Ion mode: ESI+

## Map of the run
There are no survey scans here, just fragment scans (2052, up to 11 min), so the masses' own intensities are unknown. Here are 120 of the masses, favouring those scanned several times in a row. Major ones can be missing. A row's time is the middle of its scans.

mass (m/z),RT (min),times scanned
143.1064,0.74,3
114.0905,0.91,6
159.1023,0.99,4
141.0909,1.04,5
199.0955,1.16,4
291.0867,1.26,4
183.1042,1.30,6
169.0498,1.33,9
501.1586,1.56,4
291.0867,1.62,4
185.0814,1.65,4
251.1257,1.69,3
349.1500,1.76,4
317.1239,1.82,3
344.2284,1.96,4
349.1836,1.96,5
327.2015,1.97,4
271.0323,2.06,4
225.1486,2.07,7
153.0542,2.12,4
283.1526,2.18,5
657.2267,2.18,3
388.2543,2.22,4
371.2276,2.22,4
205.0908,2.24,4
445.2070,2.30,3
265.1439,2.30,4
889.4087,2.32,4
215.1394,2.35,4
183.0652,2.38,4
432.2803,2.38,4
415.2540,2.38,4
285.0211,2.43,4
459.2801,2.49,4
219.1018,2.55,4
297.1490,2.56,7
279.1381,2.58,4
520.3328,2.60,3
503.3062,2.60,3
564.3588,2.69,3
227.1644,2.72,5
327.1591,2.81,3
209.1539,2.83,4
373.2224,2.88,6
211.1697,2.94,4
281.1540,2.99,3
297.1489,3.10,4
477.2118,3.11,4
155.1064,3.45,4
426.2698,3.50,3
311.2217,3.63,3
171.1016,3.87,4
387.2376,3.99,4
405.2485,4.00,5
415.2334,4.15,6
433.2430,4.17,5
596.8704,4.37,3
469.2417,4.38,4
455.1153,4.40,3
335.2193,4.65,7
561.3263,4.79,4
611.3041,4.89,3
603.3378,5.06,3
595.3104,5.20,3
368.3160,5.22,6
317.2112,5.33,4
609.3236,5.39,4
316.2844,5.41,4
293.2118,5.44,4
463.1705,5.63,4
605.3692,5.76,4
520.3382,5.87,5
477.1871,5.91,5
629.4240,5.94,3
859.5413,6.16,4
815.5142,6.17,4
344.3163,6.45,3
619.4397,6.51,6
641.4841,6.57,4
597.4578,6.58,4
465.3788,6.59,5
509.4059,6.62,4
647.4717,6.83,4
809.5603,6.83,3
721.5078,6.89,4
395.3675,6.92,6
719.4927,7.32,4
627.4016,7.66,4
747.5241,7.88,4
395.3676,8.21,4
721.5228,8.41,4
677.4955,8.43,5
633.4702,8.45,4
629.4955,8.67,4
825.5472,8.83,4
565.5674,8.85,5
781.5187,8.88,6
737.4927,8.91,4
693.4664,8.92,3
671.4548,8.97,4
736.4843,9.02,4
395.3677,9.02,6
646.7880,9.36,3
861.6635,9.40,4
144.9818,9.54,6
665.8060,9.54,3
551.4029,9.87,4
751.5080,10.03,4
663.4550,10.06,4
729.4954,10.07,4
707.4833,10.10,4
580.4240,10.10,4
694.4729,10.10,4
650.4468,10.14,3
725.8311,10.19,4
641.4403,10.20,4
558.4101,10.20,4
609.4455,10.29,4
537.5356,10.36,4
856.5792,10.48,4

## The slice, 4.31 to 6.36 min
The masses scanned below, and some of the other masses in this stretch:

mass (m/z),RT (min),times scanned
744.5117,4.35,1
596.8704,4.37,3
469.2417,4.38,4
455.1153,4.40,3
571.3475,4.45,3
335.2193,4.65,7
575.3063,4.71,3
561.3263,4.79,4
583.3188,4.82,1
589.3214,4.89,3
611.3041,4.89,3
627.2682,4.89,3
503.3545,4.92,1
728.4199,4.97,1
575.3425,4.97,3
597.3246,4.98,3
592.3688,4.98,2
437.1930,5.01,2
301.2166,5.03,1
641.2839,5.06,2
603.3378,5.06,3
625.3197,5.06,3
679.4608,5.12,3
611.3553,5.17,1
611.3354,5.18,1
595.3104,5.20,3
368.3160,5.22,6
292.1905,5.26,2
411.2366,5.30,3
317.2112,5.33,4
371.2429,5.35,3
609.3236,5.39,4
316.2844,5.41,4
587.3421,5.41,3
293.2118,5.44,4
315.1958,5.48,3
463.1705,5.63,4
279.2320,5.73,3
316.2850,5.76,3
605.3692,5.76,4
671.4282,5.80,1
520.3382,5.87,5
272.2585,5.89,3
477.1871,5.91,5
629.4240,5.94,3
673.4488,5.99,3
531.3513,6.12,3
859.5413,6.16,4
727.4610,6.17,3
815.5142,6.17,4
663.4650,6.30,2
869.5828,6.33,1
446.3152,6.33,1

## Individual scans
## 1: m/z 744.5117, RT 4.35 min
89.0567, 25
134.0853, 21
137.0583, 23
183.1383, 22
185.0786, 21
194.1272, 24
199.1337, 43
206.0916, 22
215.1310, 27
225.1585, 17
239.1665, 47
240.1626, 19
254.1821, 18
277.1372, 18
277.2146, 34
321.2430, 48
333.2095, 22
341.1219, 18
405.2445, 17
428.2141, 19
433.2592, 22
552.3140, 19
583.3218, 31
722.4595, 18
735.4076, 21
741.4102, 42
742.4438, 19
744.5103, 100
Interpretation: Tentative composition C36H74NO14+. This spectrum alone may not be enough to confirm it.

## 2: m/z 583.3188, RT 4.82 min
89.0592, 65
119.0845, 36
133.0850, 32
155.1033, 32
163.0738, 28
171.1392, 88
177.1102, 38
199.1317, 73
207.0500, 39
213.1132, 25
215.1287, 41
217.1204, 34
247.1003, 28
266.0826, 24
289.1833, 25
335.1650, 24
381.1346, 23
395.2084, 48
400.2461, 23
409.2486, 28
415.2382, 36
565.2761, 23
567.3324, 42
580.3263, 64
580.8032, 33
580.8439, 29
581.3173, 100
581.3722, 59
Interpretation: Low-mass fragments fit 89.0592 C4H9O2+.

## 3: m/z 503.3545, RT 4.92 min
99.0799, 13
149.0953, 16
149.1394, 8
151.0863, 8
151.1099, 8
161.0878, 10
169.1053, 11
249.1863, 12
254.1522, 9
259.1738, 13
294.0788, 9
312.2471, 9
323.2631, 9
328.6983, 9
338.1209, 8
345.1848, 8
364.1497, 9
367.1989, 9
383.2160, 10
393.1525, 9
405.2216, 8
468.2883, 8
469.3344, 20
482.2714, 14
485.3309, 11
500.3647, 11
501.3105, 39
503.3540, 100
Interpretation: Low-mass fragments fit 149.1394 C5H17N4O+.

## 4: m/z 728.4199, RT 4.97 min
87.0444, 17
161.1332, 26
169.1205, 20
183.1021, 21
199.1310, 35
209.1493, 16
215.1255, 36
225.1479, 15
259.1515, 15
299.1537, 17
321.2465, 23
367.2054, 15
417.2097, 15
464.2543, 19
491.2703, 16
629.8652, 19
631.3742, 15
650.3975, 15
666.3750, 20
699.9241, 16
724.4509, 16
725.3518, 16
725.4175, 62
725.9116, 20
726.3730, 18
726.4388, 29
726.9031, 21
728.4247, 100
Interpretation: Low-mass fragments fit 87.0444 C4H7O2+.

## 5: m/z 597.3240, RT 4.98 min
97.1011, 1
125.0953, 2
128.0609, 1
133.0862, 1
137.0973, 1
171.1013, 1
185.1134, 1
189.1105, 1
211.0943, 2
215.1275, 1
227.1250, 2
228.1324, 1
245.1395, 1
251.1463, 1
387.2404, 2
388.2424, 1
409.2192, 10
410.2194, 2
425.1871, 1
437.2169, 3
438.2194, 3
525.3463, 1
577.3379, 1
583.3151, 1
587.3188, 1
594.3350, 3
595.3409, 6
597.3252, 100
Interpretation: Ion formula C29H50NaO11+; adduct and structure open. Another ion of the same compound would help confirm this.

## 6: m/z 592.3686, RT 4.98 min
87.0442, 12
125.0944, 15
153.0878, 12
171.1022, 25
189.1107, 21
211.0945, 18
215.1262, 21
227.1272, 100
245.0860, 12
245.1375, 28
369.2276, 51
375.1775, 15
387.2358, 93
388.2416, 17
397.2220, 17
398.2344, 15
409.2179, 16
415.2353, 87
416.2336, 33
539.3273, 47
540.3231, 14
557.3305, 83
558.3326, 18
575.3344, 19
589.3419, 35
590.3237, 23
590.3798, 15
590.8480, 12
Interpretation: Ion formula C29H54NO11+; adduct and structure open. This scan alone may not settle the call.

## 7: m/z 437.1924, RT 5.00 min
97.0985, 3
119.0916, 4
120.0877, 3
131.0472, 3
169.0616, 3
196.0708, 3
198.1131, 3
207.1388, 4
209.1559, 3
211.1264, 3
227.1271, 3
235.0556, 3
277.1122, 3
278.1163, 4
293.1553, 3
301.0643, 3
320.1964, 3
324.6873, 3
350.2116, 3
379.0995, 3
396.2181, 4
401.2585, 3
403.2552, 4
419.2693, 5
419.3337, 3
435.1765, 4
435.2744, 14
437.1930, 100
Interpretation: Tentative composition C24H30NaO6+. This scan alone may not settle the call.

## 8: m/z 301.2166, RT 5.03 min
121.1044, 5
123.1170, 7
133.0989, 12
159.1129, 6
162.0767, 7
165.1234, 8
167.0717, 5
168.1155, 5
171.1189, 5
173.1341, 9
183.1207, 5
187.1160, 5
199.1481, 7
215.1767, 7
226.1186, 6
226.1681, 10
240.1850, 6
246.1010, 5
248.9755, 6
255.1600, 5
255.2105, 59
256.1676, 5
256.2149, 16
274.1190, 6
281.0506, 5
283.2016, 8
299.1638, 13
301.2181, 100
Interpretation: Mass differences fit CH2O2 to 255.2105. Low-mass fragments fit 123.1170 C9H15+. Ranked ion formulas (unconfirmed): C20H29O2+, score 0.08.

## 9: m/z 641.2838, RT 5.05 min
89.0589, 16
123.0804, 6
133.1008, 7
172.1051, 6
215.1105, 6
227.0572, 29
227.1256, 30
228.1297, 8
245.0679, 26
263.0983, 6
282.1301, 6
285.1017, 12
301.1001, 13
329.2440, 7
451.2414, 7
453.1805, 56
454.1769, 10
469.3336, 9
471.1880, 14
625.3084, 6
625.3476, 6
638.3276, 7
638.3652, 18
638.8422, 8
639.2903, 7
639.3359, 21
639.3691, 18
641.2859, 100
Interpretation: Low-mass fragments fit 133.1008 C10H13+, 123.0804 C8H11O+.

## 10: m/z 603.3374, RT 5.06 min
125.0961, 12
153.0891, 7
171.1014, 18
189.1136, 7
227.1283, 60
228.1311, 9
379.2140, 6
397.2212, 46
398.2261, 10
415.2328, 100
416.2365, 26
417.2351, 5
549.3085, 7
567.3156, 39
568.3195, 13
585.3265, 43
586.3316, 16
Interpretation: Tentative composition C30H51O12+.
Annotated peaks: m/z 125.0961 C8H13O+; m/z 171.1014 C9H15O3+; m/z 227.1283 C12H19O4+; m/z 397.2212 C21H33O7+; m/z 415.2328 C21H35O8+ (loss of C9H16O4); m/z 567.3156 C30H47O10+ (loss of 2 H2O); m/z 585.3265 C30H49O11+ (loss of H2O)

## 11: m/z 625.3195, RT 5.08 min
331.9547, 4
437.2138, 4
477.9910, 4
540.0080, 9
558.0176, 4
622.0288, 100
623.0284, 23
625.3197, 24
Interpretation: Tentative composition C30H50NaO12+. Another ion of the same compound would help confirm this. Some main peaks are unassigned, so the spectrum may be mixed.

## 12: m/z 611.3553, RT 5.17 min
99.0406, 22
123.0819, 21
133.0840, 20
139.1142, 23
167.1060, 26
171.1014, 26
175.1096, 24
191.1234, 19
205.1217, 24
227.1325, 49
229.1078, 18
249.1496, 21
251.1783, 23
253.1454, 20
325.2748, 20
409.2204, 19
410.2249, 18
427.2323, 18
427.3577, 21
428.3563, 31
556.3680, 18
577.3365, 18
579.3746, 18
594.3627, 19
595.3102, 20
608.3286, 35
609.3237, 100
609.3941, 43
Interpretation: Tentative composition C34H52NaO8+.

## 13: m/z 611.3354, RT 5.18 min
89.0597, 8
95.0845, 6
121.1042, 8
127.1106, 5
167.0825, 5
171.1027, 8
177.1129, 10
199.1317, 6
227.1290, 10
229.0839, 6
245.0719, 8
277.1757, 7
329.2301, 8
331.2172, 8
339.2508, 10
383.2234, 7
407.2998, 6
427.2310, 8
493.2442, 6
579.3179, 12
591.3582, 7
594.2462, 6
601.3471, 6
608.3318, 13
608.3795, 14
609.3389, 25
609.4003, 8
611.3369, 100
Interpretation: Low-mass fragments fit 89.0597 C4H9O2+.

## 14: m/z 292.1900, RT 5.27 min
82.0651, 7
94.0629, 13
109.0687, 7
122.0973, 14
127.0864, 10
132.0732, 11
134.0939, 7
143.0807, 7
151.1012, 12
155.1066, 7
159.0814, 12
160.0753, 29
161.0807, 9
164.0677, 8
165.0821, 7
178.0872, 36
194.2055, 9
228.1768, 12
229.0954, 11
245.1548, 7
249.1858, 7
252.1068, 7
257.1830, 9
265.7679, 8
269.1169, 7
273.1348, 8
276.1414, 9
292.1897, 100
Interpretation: Ion formula C17H26NO3+; adduct and structure open. This scan alone may not settle the call.

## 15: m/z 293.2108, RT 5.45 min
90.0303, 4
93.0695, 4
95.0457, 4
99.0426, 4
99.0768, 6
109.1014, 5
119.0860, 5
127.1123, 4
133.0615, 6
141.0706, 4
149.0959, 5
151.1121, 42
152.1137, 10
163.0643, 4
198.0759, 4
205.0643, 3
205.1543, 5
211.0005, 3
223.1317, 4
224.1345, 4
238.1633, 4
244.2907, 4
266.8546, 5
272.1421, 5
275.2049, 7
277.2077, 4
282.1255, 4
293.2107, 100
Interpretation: Ion formula C18H29O3+; adduct and structure open.
Possible structures for C18H28O3 [M+H]+ (probability): Mueggelone, CCC=CCC1OC1C=CC1CCCCCCCC(=O)O1 (9%); 12,13(S)-EOTrE, CCC=CCC1OC1=CC=CCCCCCCCC(=O)O (5%); C1CCC2(CC1)CCOC1(OO2)C2CC3CC(C2)CC1C3 (4%); other (82%)
Annotated peaks: m/z 93.0695 C7H9+; m/z 109.1014 C8H13+ (loss of C10H16O3); m/z 119.0860 C9H11+ (loss of C9H18O3); m/z 127.1123 C8H15O+ (loss of C10H14O2); m/z 141.0706 C11H9+; m/z 149.0959 C10H13O+ (loss of C8H16O2); m/z 151.1121 C10H15O+ (loss of C8H14O2); m/z 223.1317 C13H19O3+ (loss of C5H10); m/z 293.2107 C18H29O3+ (precursor)

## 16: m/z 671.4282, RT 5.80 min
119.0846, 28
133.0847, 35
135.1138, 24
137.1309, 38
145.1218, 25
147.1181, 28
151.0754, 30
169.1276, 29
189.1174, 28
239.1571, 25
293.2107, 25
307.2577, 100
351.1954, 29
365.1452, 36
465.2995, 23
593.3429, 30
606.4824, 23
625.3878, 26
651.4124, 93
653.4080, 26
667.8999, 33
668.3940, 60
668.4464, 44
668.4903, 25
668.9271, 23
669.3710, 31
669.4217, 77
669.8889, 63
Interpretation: Tentative composition C42H56N4NaO2+. Another ion of the same compound would help confirm this.

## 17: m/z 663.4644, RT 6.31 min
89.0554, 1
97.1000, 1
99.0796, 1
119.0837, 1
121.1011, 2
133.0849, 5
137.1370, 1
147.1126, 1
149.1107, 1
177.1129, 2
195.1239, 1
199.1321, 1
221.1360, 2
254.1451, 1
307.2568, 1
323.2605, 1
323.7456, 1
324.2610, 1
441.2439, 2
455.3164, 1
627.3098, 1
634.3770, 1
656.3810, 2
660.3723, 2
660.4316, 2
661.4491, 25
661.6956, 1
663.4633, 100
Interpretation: Ion formula C33H68NaO11+; adduct and structure open. Another ion of the same compound would help confirm this.

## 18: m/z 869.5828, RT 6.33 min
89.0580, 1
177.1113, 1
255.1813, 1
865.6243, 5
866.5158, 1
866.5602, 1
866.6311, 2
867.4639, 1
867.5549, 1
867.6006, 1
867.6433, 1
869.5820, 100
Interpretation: Tentative composition C42H86NaO16+. Another ion of the same compound would help confirm this.

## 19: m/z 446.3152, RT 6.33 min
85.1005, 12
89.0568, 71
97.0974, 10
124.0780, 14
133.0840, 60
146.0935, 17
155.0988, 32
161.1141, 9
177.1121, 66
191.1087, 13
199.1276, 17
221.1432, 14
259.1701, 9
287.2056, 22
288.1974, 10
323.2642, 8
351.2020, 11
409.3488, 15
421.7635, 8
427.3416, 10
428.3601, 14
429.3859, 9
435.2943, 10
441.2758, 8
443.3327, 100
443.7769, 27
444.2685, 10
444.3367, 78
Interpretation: Low-mass fragments fit 85.1005 C6H13+.

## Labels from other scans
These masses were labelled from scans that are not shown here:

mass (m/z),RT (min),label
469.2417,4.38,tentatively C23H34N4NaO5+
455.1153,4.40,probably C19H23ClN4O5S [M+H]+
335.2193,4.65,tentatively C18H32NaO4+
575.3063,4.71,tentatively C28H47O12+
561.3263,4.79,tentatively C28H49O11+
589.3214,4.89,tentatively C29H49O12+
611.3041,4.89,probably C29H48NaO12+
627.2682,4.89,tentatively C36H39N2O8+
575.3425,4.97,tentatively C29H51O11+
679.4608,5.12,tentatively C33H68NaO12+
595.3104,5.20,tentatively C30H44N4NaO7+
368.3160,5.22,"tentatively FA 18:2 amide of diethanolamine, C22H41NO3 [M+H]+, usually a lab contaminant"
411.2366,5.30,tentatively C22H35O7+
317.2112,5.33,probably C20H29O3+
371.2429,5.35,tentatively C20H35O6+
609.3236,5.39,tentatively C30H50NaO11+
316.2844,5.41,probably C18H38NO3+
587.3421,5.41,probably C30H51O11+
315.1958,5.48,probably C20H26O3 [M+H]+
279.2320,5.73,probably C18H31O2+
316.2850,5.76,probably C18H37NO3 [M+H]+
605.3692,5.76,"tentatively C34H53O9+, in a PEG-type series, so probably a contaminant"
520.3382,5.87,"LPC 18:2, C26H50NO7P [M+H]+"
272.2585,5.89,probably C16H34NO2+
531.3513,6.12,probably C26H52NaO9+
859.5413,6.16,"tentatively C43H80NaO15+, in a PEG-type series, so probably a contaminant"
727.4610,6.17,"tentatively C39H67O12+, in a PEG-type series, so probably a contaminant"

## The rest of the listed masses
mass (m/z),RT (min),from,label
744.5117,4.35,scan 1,tentatively C36H74NO14+
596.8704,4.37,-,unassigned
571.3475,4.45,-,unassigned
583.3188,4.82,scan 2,unassigned
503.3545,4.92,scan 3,unassigned
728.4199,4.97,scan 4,unassigned
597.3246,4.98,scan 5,probably C29H50NaO11+
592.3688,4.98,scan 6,probably C29H54NO11+
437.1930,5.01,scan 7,tentatively C24H30NaO6+
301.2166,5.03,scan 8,unassigned
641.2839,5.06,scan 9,unassigned
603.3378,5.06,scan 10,tentatively C30H51O12+
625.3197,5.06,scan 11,tentatively C30H50NaO12+ (the spectrum may be mixed)
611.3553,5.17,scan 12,tentatively C34H52NaO8+
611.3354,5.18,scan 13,unassigned
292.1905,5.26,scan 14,probably C17H26NO3+
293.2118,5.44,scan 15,C18H29O3+
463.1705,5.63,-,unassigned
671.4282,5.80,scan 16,tentatively C42H56N4NaO2+
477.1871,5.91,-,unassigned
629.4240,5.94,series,"likely a PEG-type polymer or detergent, in a series 44.026 Da apart in neutral mass"
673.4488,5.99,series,"likely a PEG-type polymer or detergent, in a series 44.026 Da apart in neutral mass"
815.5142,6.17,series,"likely a PEG-type polymer or detergent, in a series 44.026 Da apart in neutral mass"
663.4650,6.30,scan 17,probably C33H68NaO11+
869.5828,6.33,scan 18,"tentatively C42H86NaO16+, in a PEG-type series, so probably a contaminant"
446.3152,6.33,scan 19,unassigned